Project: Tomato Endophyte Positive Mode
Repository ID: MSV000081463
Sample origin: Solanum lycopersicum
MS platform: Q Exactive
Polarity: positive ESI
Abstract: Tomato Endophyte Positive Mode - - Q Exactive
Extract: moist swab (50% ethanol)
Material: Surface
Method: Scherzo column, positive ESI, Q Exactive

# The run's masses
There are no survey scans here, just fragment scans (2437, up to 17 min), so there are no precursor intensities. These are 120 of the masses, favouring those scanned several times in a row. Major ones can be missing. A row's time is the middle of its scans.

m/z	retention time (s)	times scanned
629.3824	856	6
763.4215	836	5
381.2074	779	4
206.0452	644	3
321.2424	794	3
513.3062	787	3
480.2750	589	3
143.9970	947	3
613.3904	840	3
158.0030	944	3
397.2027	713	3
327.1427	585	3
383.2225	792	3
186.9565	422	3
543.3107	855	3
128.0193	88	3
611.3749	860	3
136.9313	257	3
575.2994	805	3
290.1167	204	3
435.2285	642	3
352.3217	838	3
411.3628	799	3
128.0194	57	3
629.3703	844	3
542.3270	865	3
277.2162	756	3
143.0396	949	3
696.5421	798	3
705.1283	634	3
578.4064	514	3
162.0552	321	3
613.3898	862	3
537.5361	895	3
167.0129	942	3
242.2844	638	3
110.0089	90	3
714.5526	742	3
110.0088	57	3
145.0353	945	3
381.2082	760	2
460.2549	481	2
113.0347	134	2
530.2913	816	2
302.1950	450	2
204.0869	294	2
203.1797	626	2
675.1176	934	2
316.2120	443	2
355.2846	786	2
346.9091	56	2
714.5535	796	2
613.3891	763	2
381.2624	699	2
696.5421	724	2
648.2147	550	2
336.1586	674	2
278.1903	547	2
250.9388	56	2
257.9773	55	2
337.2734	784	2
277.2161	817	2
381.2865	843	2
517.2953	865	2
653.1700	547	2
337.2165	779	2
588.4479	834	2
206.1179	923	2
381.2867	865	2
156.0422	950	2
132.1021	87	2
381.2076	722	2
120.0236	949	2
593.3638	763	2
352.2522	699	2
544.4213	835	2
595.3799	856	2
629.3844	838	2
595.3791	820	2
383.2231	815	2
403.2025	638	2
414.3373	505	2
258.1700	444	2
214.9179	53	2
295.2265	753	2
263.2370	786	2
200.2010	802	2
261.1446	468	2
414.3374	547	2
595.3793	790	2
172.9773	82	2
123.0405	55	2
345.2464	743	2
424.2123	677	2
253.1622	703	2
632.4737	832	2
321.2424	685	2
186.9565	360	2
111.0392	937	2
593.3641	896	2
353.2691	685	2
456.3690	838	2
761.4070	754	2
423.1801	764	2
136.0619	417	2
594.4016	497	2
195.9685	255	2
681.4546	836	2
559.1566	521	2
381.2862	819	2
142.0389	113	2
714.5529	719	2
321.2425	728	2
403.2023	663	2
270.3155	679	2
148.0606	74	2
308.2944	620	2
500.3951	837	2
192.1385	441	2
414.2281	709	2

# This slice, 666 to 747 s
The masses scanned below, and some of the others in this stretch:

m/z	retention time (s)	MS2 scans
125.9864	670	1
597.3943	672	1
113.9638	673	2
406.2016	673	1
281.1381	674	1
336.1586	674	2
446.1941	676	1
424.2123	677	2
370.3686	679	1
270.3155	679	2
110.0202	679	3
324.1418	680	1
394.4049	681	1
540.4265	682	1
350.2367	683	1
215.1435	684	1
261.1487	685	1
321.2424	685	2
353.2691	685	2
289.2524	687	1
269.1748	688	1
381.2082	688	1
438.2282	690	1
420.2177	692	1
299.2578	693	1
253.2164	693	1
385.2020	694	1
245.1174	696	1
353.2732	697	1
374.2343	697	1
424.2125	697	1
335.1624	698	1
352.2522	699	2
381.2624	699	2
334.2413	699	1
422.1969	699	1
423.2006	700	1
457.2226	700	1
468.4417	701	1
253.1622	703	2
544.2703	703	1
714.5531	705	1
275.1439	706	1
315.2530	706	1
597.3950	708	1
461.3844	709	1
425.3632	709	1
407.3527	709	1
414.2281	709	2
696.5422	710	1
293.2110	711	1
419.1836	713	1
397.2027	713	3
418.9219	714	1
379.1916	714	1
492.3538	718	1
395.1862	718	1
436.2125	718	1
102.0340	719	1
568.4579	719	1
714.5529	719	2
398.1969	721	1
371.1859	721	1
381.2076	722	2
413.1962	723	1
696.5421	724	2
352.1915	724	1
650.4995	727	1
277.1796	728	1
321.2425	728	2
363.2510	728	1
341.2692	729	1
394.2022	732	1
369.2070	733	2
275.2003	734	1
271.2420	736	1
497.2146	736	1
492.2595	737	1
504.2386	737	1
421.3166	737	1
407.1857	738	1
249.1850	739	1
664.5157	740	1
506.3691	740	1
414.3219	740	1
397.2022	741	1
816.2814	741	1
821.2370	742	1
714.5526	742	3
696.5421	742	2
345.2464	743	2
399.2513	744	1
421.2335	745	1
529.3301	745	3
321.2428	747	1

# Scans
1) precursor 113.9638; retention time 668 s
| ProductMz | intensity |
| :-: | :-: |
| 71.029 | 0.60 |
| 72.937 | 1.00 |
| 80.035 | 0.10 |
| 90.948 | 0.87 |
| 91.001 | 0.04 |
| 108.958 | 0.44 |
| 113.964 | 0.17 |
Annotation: Likely iron adduct ion: FeC2H4NO+. (p = 0.97)

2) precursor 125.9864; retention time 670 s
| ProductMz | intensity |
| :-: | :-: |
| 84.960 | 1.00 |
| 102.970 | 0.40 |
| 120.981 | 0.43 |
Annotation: Likely calcium adduct ion: CaC3H4NO2+. (p = 0.65)

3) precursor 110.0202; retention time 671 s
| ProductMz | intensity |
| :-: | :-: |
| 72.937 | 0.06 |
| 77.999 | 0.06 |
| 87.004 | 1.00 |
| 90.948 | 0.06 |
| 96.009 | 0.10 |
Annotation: Reads as inorganic or metal-containing ion. (p = 0.92)

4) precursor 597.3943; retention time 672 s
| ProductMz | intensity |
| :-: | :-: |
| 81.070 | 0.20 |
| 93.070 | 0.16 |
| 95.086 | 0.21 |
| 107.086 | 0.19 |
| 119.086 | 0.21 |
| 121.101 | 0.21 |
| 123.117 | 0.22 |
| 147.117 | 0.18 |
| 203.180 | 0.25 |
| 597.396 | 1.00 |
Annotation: Ion formula probably C40H53O4+. (p = 0.78).
Annotated peaks: 81.070 C6H9+; 93.070 C7H9+; 95.086 C7H11+; 107.086 C8H11+; 119.086 C9H11+; 121.101 C9H13+; 123.117 C9H15+; 147.117 C11H15+; 203.180 C15H23+; 597.396 C40H53O4+ (precursor)

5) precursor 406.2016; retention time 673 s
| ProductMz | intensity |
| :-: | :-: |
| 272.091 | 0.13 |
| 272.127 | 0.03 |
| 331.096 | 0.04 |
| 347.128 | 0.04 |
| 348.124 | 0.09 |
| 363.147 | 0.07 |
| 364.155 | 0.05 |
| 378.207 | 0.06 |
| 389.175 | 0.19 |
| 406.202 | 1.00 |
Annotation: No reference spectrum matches. Tentative formulas, best first: C25H28NO4+, score 0.78; C17H32N3O6S+, score 0.19. Under C25H28NO4+: fragment formulas: 389.175 C25H25O4+, 378.207 C24H28NO3+, 364.155 C22H22NO4+, 348.124 C21H18NO4+, 347.128 C22H19O4+, 272.091 C15H14NO4+. Mass differences fit NH3 to 389.175, CO to 378.207, C3H6 to 364.155, C3H9N to 347.128.

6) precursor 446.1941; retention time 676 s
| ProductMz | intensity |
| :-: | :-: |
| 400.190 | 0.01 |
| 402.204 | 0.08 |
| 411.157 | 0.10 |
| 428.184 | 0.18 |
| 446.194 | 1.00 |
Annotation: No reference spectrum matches. Tentative formulas, best first: C25H29NNaO5+, score 0.12. Mass differences fit H2O to 428.184, H2O + NH3 to 411.157, CO2 to 402.204.

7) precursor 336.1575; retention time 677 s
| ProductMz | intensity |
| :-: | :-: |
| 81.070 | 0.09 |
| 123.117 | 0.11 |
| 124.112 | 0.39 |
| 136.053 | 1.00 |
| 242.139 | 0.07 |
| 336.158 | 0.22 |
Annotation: Ion formula probably C15H27ClNO5+. (p = 0.50).
Chance of each structure for C15H26ClNO5 [M+H]+: CC1(C)CC(OC(=O)CCC(=O)O)CC(C)(C)N1OCCCl (in silico), p=0.15; none of these, p=0.85
Annotated peaks: 81.070 C6H9+; 123.117 C9H15+; 124.112 C8H14N+; 136.053 C5H11ClNO+; 242.139 C12H20NO4+ (loss of C3H7ClO); 336.158 C15H27ClNO5+ (precursor)

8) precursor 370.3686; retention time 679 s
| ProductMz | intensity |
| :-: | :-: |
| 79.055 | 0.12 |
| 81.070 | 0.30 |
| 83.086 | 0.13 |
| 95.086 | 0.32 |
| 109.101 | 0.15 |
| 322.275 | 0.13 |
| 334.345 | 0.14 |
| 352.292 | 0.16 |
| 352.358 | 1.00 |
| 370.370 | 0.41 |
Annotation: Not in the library, but it fragments like SPB 17:1;O2 offset by +84.0939 = +C6H12. Ion C23H48NO2+, neutral C23H47NO2. The scaffold is a hypothesis.
Annotated peaks: 79.055 C6H7+; 81.070 C6H9+; 83.086 C6H11+; 95.086 C7H11+; 109.101 C8H13+; 352.358 C23H46NO+ (loss of H2O); 370.370 C23H48NO2+ (precursor)

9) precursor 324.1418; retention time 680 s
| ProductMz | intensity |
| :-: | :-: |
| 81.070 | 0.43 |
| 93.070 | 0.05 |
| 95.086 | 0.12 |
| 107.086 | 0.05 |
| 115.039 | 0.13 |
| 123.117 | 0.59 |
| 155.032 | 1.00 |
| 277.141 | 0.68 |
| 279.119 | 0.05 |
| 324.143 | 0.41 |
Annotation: C14H23NNaO6+; most likely C14H23NO6 as [M+Na]+. No structure assigned. (p = 0.95). Class: Fatty Acyls.
Annotated peaks: 81.070 C6H9+; 93.070 C7H9+; 95.086 C7H11+; 107.086 C8H11+; 115.039 C5H7O3+; 123.117 C9H15+; 155.032 C5H8NaO4+ (loss of C9H15NO2); 279.119 C13H20NaO5+ (loss of CH3NO); 324.143 C14H23NNaO6+ (precursor)

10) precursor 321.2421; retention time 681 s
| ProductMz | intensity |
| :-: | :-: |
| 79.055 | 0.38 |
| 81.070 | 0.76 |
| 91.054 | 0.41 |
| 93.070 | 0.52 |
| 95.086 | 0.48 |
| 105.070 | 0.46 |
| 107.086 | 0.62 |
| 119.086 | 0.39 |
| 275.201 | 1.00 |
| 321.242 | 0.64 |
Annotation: Tentatively the lipid FA 18:4;O ethyl ester (C20H32O3, [M+H]+). (p = 0.69).
Annotated peaks: 79.055 C6H7+; 81.070 C6H9+; 91.054 C7H7+; 93.070 C7H9+; 95.086 C7H11+; 105.070 C8H9+; 107.086 C8H11+; 119.086 C9H11+; 275.201 C18H27O2+ (loss of C2H6O); 321.242 C20H33O3+ (precursor)

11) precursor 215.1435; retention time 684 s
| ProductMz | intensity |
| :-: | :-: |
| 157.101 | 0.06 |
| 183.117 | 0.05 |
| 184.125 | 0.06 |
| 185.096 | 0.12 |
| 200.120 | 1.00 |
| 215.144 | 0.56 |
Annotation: Composition C15H19O+; not identified further. (p = 0.95).
Annotated peaks: 157.101 C12H13+ (loss of C3H6O); 183.117 C14H15+ (loss of CH4O); 185.096 C13H13O+ (loss of C2H6); 200.120 C14H16O+•; 215.144 C15H19O+ (precursor)

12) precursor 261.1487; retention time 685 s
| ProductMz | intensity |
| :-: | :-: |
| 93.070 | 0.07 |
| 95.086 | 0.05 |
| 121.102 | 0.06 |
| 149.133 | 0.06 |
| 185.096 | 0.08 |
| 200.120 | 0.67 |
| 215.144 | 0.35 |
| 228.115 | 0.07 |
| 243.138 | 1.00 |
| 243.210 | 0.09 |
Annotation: Composition C16H21O3+; not identified further. (p = 1.00).
Annotated peaks: 93.070 C7H9+ (loss of C9H12O3); 95.086 C7H11+ (loss of C9H10O3); 121.102 C9H13+ (loss of C7H8O3); 149.133 C11H17+ (loss of C5H4O3); 185.096 C13H13O+ (loss of C3H8O2); 200.120 C14H16O+•; 215.144 C15H19O+ (loss of CH2O2); 243.138 C16H19O2+ (loss of H2O)

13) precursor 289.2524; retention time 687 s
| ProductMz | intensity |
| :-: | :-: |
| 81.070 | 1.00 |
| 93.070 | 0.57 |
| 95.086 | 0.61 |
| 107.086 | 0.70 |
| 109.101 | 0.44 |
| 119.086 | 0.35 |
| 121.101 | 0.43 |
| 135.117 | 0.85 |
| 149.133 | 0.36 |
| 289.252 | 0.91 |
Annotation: Composition C20H33O+; not identified further. (p = 1.00).
Annotated peaks: 81.070 C6H9+; 93.070 C7H9+ (loss of C13H24O); 95.086 C7H11+ (loss of C13H22O); 107.086 C8H11+ (loss of C12H22O); 109.101 C8H13+ (loss of C12H20O); 119.086 C9H11+ (loss of C11H22O); 121.101 C9H13+ (loss of C11H20O); 135.117 C10H15+ (loss of C10H18O); 149.133 C11H17+ (loss of C9H16O); 289.252 C20H33O+ (precursor)

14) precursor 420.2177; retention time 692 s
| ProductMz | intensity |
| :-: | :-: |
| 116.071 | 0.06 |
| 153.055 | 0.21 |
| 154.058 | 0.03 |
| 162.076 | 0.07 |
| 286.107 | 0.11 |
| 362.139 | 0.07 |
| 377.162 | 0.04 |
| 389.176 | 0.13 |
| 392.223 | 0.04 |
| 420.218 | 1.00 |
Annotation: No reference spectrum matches. Tentative formulas, best first: C26H30NO4+, score 0.80. If right, neutral C26H29NO4, [M+H]+. Under C26H30NO4+: fragments: 392.223 C25H30NO3+, 389.176 C25H25O4+, 362.139 C22H20NO4+, 286.107 C16H16NO4+, 162.076 C6H12NO4+, 153.055 C8H9O3+, 116.071 C5H10NO2+. Mass differences fit CO to 392.223, CH5N to 389.176.

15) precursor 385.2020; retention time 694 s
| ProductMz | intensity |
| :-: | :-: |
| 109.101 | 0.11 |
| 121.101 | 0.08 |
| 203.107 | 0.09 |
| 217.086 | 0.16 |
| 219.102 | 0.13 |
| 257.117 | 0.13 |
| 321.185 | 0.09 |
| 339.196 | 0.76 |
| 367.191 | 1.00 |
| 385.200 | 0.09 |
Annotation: Ion formula probably C23H29O5+. (p = 0.77).
Annotated peaks: 109.101 C8H13+; 121.101 C9H13+; 203.107 C13H15O2+ (loss of C10H14O3); 217.086 C13H13O3+ (loss of C10H16O2); 219.102 C13H15O3+ (loss of C10H14O2); 257.117 C16H17O3+ (loss of C7H12O2); 321.185 C22H25O2+ (loss of CH2O2 + H2O); 339.196 C22H27O3+ (loss of CH2O2); 367.191 C23H27O4+ (loss of H2O); 385.200 C23H29O5+ (precursor)

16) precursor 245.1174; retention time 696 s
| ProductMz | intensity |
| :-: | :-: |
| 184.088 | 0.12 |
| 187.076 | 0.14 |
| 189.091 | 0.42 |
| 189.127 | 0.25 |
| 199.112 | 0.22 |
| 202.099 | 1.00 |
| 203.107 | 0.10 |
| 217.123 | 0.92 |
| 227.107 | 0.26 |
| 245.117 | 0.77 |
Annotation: Composition C15H17O3+; not identified further. (p = 1.00).
Annotated peaks: 184.088 C13H12O+•; 187.076 C12H11O2+ (loss of C3H6O); 189.091 C12H13O2+ (loss of C3H4O); 189.127 C13H17O+ (loss of C2O2); 199.112 C14H15O+ (loss of CH2O2); 202.099 C13H14O2+•; 203.107 C13H15O2+ (loss of C2H2O); 217.123 C14H17O2+ (loss of CO); 227.107 C15H15O2+ (loss of H2O); 245.117 C15H17O3+ (precursor)

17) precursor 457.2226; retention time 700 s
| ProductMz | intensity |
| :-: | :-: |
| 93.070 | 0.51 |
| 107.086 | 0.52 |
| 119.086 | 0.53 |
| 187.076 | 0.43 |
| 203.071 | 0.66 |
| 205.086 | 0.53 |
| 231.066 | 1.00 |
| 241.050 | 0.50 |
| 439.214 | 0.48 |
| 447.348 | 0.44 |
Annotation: Ion formula probably C26H33O7+. (p = 0.53).
Annotated peaks: 93.070 C7H9+; 107.086 C8H11+; 119.086 C9H11+; 187.076 C12H11O2+; 203.071 C12H11O3+; 205.086 C12H13O3+; 231.066 C13H11O4+; 241.050 C14H9O4+; 439.214 C26H31O6+ (loss of H2O)

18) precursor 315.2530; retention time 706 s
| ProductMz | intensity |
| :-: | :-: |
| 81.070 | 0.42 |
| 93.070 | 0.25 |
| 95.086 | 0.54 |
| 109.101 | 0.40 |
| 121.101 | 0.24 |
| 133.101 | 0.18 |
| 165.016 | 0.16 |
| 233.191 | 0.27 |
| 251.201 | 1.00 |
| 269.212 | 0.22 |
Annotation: C18H35O4+; most likely C18H34O4 as [M+H]+. No structure assigned. (p = 0.93).
Annotated peaks: 81.070 C6H9+; 93.070 C7H9+; 95.086 C7H11+; 109.101 C8H13+; 121.101 C9H13+; 133.101 C10H13+; 233.191 C16H25O+; 251.201 C16H27O2+; 269.212 C16H29O3+ (loss of C2H6O)

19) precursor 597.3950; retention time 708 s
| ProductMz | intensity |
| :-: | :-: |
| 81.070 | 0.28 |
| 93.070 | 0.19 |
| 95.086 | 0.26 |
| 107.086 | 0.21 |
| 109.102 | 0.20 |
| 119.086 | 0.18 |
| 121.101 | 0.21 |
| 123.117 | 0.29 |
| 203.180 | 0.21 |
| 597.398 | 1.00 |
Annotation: Ion formula probably C40H53O4+. (p = 0.78).
Annotated peaks: 81.070 C6H9+; 93.070 C7H9+; 95.086 C7H11+; 107.086 C8H11+; 109.102 C8H13+; 119.086 C9H11+; 121.101 C9H13+; 123.117 C9H15+; 203.180 C15H23+; 597.398 C40H53O4+ (precursor)

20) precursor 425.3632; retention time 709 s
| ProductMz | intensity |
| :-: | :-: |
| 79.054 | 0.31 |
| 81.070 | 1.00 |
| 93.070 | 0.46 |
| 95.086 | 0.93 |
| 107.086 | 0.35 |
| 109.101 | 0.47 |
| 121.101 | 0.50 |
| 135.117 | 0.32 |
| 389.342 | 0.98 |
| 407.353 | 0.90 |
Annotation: Composition C26H49O4+; not identified further. (p = 0.98). Class: Fatty Acyls.
Annotated peaks: 79.054 C6H7+; 81.070 C6H9+; 93.070 C7H9+; 95.086 C7H11+; 107.086 C8H11+; 109.101 C8H13+; 121.101 C9H13+; 135.117 C10H15+; 389.342 C26H45O2+ (loss of 2 H2O); 407.353 C26H47O3+ (loss of H2O)

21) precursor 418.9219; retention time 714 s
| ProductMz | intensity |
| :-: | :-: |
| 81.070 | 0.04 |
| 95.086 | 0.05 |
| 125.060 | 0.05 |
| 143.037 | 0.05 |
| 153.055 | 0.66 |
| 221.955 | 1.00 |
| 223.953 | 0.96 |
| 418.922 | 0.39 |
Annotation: Reads as inorganic or metal-containing ion. (p = 0.80)

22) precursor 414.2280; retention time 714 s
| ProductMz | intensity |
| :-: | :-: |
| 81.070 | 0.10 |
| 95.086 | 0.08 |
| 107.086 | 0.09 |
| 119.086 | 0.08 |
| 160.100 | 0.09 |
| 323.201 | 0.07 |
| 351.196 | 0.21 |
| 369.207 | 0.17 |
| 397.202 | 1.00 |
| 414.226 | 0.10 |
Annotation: Ion formula probably C24H32NO5+. (p = 0.66).
Annotated peaks: 81.070 C6H9+; 95.086 C7H11+; 107.086 C8H11+; 119.086 C9H11+; 323.201 C22H27O2+ (loss of C2H5NO3); 351.196 C23H27O3+ (loss of CH5NO2); 369.207 C23H29O4+ (loss of CH3NO); 397.202 C24H29O5+ (loss of NH3); 414.226 C24H32NO5+ (precursor)

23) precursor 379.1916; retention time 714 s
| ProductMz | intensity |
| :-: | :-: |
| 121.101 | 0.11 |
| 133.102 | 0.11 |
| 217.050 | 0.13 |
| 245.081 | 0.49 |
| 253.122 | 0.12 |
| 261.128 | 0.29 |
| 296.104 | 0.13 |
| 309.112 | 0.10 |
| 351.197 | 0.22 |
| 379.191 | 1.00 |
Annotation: Ion formula probably C24H27O4+. This ion alone may not settle the call. (p = 0.51).
Annotated peaks: 121.101 C9H13+; 133.102 C10H13+; 217.050 C12H9O4+ (loss of C12H18); 245.081 C14H13O4+ (loss of C10H14); 253.122 C17H17O2+ (loss of C7H10O2); 261.128 C19H17O+ (loss of C5H10O3); 296.104 C18H16O4+•; 309.112 C19H17O4+ (loss of C5H10); 351.197 C23H27O3+ (loss of CO); 379.191 C24H27O4+ (precursor)

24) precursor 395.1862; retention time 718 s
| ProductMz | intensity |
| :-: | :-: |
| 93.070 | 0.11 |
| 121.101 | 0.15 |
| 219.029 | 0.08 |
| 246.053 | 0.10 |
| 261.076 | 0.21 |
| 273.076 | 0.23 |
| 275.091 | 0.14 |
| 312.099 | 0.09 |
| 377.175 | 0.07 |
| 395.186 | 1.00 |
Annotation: The ion is best explained as C24H27O5+.
Annotated peaks: 93.070 C7H9+; 121.101 C9H13+; 219.029 C11H7O5+ (loss of C13H20); 246.053 C13H10O5+•; 261.076 C14H13O5+ (loss of C10H14); 273.076 C15H13O5+ (loss of C9H14); 275.091 C15H15O5+ (loss of C9H12); 312.099 C18H16O5+•; 377.175 C24H25O4+ (loss of H2O); 395.186 C24H27O5+ (precursor)

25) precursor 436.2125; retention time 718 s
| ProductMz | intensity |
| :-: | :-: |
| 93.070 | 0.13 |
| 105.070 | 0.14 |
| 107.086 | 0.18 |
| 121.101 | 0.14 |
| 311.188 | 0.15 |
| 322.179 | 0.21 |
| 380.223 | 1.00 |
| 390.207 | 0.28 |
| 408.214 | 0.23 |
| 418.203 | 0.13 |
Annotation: Composition C26H30NO5+; not identified further. (p = 0.99).
Annotated peaks: 93.070 C7H9+; 105.070 C8H9+; 107.086 C8H11+; 121.101 C9H13+; 311.188 C20H25NO2+•; 322.179 C21H24NO2+ (loss of C5H6O3); 380.223 C24H30NO3+ (loss of C2O2); 390.207 C25H28NO3+ (loss of CH2O2); 418.203 C26H28NO4+ (loss of H2O)

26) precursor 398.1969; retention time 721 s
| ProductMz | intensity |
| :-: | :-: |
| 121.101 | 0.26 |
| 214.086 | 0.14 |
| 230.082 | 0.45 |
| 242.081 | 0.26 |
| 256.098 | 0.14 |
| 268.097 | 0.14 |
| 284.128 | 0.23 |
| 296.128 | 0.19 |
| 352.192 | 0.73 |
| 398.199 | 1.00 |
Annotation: Ion formula probably C23H28NO5+. (p = 0.69).
Annotated peaks: 121.101 C9H13+; 214.086 C13H12NO2+ (loss of C10H16O3); 230.082 C13H12NO3+ (loss of C10H16O2); 242.081 C14H12NO3+ (loss of C9H16O2); 256.098 C15H14NO3+ (loss of C8H14O2); 268.097 C16H14NO3+ (loss of C7H14O2); 284.128 C17H18NO3+ (loss of C6H10O2); 296.128 C18H18NO3+ (loss of C5H10O2); 352.192 C22H26NO3+ (loss of CH2O2); 398.199 C23H28NO5+ (precursor)

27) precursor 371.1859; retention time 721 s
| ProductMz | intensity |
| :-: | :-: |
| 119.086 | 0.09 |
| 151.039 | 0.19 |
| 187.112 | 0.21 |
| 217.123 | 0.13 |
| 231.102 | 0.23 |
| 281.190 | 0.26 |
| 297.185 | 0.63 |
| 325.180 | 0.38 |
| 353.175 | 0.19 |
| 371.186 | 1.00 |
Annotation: Ion formula probably C22H27O5+. (p = 0.74).
Annotated peaks: 119.086 C9H11+; 151.039 C8H7O3+; 187.112 C13H15O+ (loss of C9H12O4); 217.123 C14H17O2+ (loss of C8H10O3); 231.102 C14H15O3+ (loss of C8H12O2); 281.190 C20H25O+ (loss of C2H2O4); 297.185 C20H25O2+ (loss of C2H2O3); 325.180 C21H25O3+ (loss of CH2O2); 353.175 C22H25O4+ (loss of H2O); 371.186 C22H27O5+ (precursor)

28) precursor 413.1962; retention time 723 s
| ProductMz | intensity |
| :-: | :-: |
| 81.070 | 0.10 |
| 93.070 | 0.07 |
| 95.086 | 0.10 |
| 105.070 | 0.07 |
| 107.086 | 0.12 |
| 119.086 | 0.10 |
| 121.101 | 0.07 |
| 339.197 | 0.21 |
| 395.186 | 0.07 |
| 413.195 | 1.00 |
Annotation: Ion formula probably C24H29O6+. (p = 0.53).
Annotated peaks: 81.070 C6H9+; 93.070 C7H9+; 95.086 C7H11+; 105.070 C8H9+; 107.086 C8H11+; 119.086 C9H11+; 121.101 C9H13+; 339.197 C22H27O3+ (loss of C2H2O3); 395.186 C24H27O5+ (loss of H2O); 413.195 C24H29O6+ (precursor)

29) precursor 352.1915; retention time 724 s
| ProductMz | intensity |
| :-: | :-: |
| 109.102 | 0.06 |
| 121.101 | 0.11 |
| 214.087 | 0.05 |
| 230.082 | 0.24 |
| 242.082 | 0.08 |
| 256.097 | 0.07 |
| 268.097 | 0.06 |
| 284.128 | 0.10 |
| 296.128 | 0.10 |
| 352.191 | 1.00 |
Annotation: Reads as metal adduct ion. (p = 0.61)

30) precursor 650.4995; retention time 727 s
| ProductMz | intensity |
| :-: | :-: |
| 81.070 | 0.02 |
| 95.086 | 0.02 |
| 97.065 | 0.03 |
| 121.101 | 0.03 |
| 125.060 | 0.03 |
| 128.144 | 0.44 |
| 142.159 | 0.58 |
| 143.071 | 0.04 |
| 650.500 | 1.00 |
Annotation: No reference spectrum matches. Tentative formulas, best first: C38H68NO7+, score 0.82. Under C38H68NO7+: assigned ions: 143.071 C7H11O3+, 142.159 C9H20N+, 128.144 C8H18N+, 125.060 C7H9O2+, 121.101 C9H13+, 97.065 C6H9O+, 95.086 C7H11+, 81.070 C6H9+.

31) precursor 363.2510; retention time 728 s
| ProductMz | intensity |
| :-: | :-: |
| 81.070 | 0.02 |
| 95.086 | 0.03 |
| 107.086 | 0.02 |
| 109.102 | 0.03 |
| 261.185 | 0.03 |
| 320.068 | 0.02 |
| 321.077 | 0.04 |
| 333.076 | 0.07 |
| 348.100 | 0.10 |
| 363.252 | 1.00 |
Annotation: Ion formula probably C22H35O4+. This scan alone may not settle the call. (p = 0.73).
Annotated peaks: 81.070 C6H9+; 95.086 C7H11+; 107.086 C8H11+; 109.102 C8H13+; 261.185 C17H25O2+ (loss of C5H10O2); 363.252 C22H35O4+ (precursor)

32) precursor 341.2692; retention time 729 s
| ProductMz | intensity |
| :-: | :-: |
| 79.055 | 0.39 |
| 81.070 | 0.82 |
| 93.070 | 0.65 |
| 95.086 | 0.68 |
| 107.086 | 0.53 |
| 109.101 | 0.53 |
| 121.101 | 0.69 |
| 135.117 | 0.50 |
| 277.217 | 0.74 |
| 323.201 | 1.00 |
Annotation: C20H37O4+; most likely C20H36O4 as [M+H]+. No structure assigned. (p = 0.92). Class: Fatty Acyls.
Annotated peaks: 79.055 C6H7+; 81.070 C6H9+; 93.070 C7H9+; 95.086 C7H11+; 107.086 C8H11+; 109.101 C8H13+; 121.101 C9H13+; 135.117 C10H15+; 277.217 C18H29O2+

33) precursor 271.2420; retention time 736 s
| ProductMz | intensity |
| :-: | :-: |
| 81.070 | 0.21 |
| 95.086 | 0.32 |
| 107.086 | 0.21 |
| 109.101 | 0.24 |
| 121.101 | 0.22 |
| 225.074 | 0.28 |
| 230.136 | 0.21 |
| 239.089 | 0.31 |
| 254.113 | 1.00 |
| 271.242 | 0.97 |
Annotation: Composition C20H31+; not identified further. (p = 0.98).
Chance of each structure: C=C(C)C1=CC2=CCC3C(C)(C)CCCC3(C)C2CC1 as [M+H]+, p=0.04; isopimarinol, C=CC1(C)CCC2C(=CCC3C(C)(CO)CCCC23C)C1 as [M+H-H2O]+, p=0.03; CC12C=CC3(CCC4C(C)(CO)CCCC4(C)C3CC1)C2 as [M+H-H2O]+, p=0.03; none of these, p=0.90
Annotated peaks: 81.070 C6H9+ (loss of C14H22); 95.086 C7H11+ (loss of C13H20); 107.086 C8H11+ (loss of C12H20); 109.101 C8H13+ (loss of C12H18); 121.101 C9H13+ (loss of C11H18); 271.242 C20H31+ (precursor)

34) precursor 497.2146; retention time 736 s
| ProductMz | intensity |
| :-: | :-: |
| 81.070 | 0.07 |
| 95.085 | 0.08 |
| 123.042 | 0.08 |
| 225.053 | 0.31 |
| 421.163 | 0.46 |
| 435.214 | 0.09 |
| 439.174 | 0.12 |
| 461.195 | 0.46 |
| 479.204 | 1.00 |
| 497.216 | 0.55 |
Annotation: Ion formula probably C26H34NaO8+. (p = 0.62).
Annotated peaks: 81.070 C6H9+; 95.085 C7H11+; 123.042 C5H8NaO2+; 225.053 C12H10NaO3+; 421.163 C23H26NaO6+ (loss of C3H8O2); 435.214 C25H32NaO5+ (loss of CH2O3); 479.204 C26H32NaO7+ (loss of H2O); 497.216 C26H34NaO8+ (precursor)

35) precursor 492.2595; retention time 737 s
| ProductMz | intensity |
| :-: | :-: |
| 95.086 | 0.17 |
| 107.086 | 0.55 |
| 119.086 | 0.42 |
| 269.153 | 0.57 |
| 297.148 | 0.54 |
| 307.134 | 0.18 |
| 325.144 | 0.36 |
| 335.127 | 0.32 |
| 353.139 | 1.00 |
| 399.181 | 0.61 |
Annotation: Ion formula probably C26H38NO8+. (p = 0.70).
Annotated peaks: 95.086 C7H11+; 107.086 C8H11+; 119.086 C9H11+; 269.153 C18H21O2+; 297.148 C19H21O3+ (loss of C7H17NO5); 399.181 C23H27O6+

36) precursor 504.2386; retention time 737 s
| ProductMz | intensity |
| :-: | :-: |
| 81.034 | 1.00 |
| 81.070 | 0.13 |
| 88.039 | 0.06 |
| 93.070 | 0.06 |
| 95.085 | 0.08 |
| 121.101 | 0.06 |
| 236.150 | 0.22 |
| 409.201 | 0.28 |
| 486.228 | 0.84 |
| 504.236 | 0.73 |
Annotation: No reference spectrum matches. Tentative formulas, best first: C30H34NO6+, score 0.72; C25H39NNaO6S+, score 0.24. Under C30H34NO6+: assigned product ions: 486.228 C30H32NO5+, 409.201 C25H29O5+, 236.150 C10H22NO5+, 121.101 C9H13+, 95.085 C7H11+, 93.070 C7H9+, 88.039 C3H6NO2+, 81.070 C6H9+, 81.034 C5H5O+. Mass differences fit H2O to 486.228.

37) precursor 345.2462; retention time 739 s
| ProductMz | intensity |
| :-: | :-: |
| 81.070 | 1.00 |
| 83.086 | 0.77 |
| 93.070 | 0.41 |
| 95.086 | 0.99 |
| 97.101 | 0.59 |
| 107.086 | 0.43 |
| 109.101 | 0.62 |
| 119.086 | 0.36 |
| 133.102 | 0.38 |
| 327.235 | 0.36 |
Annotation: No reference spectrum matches. Tentative formulas, best first: C19H37O3S+, score 0.67. Under C19H37O3S+: fragment formulas: 327.235 C19H35O2S+, 133.102 C10H13+, 119.086 C9H11+, 109.101 C8H13+, 107.086 C8H11+, 97.101 C7H13+, 95.086 C7H11+, 93.070 C7H9+, 83.086 C6H11+, 81.070 C6H9+. Mass differences fit H2O to 327.235.

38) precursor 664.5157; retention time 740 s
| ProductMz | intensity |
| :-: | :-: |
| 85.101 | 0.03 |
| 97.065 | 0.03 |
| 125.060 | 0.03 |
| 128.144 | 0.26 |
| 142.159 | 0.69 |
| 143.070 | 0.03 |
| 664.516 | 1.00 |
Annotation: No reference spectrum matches. Tentative formulas, best first: C39H70NO7+, score 0.82. If right, neutral C39H69NO7, [M+H]+. Under C39H70NO7+: assigned ions: 143.070 C7H11O3+, 142.159 C9H20N+, 128.144 C8H18N+, 125.060 C7H9O2+, 97.065 C6H9O+, 85.101 C6H13+.

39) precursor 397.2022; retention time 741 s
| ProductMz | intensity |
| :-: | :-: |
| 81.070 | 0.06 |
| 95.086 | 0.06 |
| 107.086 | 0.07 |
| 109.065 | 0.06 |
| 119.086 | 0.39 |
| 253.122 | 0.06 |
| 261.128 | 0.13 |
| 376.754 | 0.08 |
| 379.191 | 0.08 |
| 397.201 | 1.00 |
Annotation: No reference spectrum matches. Tentative formulas, best first: C24H29O5+, score 0.62; C25H25N4O+, score 0.32. Under C24H29O5+: assigned product ions: 379.191 C24H27O4+, 261.128 C19H17O+, 253.122 C17H17O2+, 119.086 C9H11+, 109.065 C7H9O+, 107.086 C8H11+, 95.086 C7H11+, 81.070 C6H9+. Mass differences fit H2O to 379.191.

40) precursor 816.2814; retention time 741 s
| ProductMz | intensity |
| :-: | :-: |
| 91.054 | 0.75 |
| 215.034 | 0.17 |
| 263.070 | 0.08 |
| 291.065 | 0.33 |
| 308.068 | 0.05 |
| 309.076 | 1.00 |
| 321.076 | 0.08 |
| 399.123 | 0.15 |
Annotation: Ion formula probably C50H42NO10+. (p = 0.67).
Chance of each structure for C50H38O10 [M+NH4]+: O=C(Cc1ccccc1)Oc1c(OC(=O)Cc2ccccc2)c(-c2ccc(O)cc2)c(OC(=O)Cc2ccccc2)c(OC(=O)Cc2ccccc2)c1-c1ccc(O)cc1, p=0.45; none of these, p=0.55
Annotated peaks: 91.054 C7H7+; 215.034 C12H7O4+; 263.070 C17H11O3+; 291.065 C18H11O4+; 309.076 C18H13O5+; 321.076 C19H13O5+; 399.123 C25H19O5+

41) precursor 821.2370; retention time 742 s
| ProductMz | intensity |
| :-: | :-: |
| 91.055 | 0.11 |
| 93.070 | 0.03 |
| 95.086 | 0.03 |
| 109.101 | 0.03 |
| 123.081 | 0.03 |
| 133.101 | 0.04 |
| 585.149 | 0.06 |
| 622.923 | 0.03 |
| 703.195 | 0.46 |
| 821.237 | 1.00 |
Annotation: C50H38NaO10+; most likely C50H38O10 as [M+Na]+. No structure assigned. (p = 0.74).
Chance of each structure for C50H38O10 [M+Na]+: O=C(Cc1ccccc1)Oc1c(OC(=O)Cc2ccccc2)c(-c2ccc(O)cc2)c(OC(=O)Cc2ccccc2)c(OC(=O)Cc2ccccc2)c1-c1ccc(O)cc1, p=0.39; O=C(Cc1ccccc1)Oc1ccc(-c2c(O)c(OC(=O)Cc3ccccc3)c(-c3ccc(O)cc3)c(OC(=O)Cc3ccccc3)c2OC(=O)Cc2ccccc2)cc1 (in silico), p=0.03; none of these, p=0.58
Annotated peaks: 91.055 C7H7+; 93.070 C7H9+; 95.086 C7H11+; 109.101 C8H13+; 123.081 C8H11O+; 133.101 C10H13+; 821.237 C50H38NaO10+ (precursor)

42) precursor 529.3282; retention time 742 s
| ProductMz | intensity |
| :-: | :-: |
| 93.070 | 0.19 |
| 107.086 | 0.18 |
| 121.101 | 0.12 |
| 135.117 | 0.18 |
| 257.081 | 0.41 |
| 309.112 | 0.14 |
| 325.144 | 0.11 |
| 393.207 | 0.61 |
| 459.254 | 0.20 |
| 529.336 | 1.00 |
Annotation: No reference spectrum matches. Formula: undetermined. Fragments with one fitting formula: 135.117 C10H15+, 121.101 C9H13+, 107.086 C8H11+, 93.070 C7H9+.

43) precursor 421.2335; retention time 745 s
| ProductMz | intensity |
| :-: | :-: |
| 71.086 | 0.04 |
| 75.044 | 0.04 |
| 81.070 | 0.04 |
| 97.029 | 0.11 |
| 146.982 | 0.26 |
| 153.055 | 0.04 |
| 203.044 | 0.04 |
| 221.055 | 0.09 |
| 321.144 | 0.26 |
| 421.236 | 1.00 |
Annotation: Likely Tri(butoxyethyl)phosphate, CCCCOCCOP(=O)(OCCOCCCC)OCCOCCCC (C18H39O7P, [M+Na]+). (p = 0.80). Class: Organic phosphoric acids and derivatives.
Chance of each structure for C18H39O7P [M+Na]+: Tri(butoxyethyl)phosphate, CCCCOCCOP(=O)(OCCOCCCC)OCCOCCCC, p=0.80; tris[2-(2-methylpropoxy)ethyl] phosphate, CC(C)COCCOP(=O)(OCCOCC(C)C)OCCOCC(C)C, p=0.06; tris(6-hydroxyhexyl) phosphate, O=P(OCCCCCCO)(OCCCCCCO)OCCCCCCO, p=0.03; none of these, p=0.11
Annotated peaks: 71.086 C5H11+; 75.044 C3H7O2+; 81.070 C6H9+; 97.029 C5H5O2+; 146.982 C2H5NaO4P+; 153.055 C8H9O3+; 203.044 C6H13NaO4P+; 221.055 C6H15NaO5P+; 321.144 C12H27NaO6P+ (loss of C6H12O); 421.236 C18H39NaO7P+ (precursor)

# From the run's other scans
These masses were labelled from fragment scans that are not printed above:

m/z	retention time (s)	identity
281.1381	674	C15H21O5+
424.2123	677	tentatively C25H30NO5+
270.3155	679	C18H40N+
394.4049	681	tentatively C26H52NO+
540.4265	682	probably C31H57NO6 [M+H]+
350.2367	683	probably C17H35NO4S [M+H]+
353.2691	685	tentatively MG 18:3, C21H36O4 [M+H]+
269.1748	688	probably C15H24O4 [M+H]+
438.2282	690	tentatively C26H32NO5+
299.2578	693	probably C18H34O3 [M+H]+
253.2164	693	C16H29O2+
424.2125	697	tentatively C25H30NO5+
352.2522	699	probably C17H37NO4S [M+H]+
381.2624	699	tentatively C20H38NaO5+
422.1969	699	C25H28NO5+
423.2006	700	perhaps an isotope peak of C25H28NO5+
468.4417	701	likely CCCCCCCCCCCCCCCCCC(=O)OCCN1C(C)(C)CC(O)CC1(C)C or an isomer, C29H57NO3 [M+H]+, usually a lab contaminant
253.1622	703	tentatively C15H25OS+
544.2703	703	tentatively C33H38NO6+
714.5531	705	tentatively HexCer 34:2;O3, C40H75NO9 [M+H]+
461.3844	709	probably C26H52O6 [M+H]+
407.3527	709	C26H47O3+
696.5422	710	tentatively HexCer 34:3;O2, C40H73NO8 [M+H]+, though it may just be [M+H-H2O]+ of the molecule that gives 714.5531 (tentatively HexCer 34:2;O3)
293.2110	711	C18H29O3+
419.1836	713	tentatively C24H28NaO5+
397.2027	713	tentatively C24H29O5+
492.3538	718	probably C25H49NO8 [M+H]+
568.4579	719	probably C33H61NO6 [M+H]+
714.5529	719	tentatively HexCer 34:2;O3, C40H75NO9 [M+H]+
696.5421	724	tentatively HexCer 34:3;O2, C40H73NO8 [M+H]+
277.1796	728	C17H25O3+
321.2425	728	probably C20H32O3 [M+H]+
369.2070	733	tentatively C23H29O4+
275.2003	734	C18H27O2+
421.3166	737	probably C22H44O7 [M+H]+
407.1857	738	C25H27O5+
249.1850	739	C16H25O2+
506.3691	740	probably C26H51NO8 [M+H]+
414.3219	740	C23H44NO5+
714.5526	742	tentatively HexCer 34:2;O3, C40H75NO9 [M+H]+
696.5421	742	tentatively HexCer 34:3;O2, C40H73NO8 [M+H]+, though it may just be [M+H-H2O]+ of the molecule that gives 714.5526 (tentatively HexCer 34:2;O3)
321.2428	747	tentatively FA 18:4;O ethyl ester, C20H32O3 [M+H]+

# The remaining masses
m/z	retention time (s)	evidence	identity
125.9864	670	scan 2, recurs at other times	probably a calcium adduct ion (perhaps background, or a peak's tail)
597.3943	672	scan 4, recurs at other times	tentatively C40H53O4+ (perhaps background, or a peak's tail)
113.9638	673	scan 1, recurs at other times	probably an iron adduct ion (perhaps background, or a peak's tail)
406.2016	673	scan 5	unknown
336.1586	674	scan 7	tentatively C15H27ClNO5+
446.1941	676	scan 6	unknown
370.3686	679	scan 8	C23H48NO2+
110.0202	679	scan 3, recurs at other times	probably an inorganic or metal-containing ion (perhaps background, or a peak's tail)
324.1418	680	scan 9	probably C14H23NO6 [M+Na]+
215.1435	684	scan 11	C15H19O+
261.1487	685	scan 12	C16H21O3+
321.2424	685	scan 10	tentatively FA 18:4;O ethyl ester, C20H32O3 [M+H]+
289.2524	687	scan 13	C20H33O+
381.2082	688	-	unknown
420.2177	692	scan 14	unknown
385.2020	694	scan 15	tentatively C23H29O5+
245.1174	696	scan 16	C15H17O3+
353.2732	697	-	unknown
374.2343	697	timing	probably [M+Na]+ of the molecule that gives 352.2522 (C17H37NO4S)
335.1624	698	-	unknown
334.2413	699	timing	probably [M+H-H2O]+ of the molecule that gives 352.2522 (C17H37NO4S)
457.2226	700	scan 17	tentatively C26H33O7+
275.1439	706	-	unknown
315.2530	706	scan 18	probably C18H34O4 [M+H]+
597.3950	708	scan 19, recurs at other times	tentatively C40H53O4+ (perhaps background, or a peak's tail)
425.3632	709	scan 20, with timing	probably [M+H-2H2O]+ of the molecule that gives 461.3844 (C26H52O6)
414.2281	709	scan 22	tentatively C24H32NO5+
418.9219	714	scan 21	probably an inorganic or metal-containing ion
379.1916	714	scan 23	tentatively C24H27O4+
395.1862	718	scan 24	C24H27O5+
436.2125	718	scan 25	C26H30NO5+
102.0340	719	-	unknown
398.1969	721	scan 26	tentatively C23H28NO5+
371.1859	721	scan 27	tentatively C22H27O5+
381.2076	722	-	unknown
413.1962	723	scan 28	tentatively C24H29O6+
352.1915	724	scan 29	probably a metal adduct ion
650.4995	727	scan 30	unknown
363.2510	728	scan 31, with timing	tentatively C22H35O4+, though it may just be [M+Na]+ of the molecule that gives 341.2692 (C20H36O4)
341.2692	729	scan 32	probably C20H36O4 [M+H]+
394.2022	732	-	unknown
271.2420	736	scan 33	C20H31+
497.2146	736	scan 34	tentatively C26H34NaO8+
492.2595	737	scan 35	tentatively C26H38NO8+
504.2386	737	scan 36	unknown
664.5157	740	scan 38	unknown
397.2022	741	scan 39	unknown
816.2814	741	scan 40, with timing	probably [M+NH4]+ of the molecule that gives 821.2370 (C50H38O10)
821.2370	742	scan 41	probably C50H38O10 [M+Na]+
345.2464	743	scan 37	unknown
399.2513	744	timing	probably [M+H]+ of the molecule that gives 421.2335 (likely Tri(butoxyethyl)phosphate), usually a lab contaminant
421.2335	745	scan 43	likely Tri(butoxyethyl)phosphate, C18H39O7P [M+Na]+, usually a lab contaminant
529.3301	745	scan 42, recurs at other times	unknown (perhaps background, or a peak's tail)

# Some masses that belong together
- At 699 s, 3 masses probably come from one molecule, C17H37NO4S: 352.2522 [M+H]+, 374.2343 [M+Na]+ and 334.2413 [M+H-H2O]+.
- At 709 s, 2 masses probably come from one molecule, C26H52O6: 461.3844 [M+H]+ and 425.3632 [M+H-2H2O]+.
- At 742 s, 2 masses probably come from one molecule, C50H38O10: 821.2370 [M+Na]+ and 816.2814 [M+NH4]+.
- At 745 s, 2 masses probably come from one molecule, likely Tri(butoxyethyl)phosphate (C18H39O7P), usually a lab contaminant: 421.2335 [M+Na]+ and 399.2513 [M+H]+.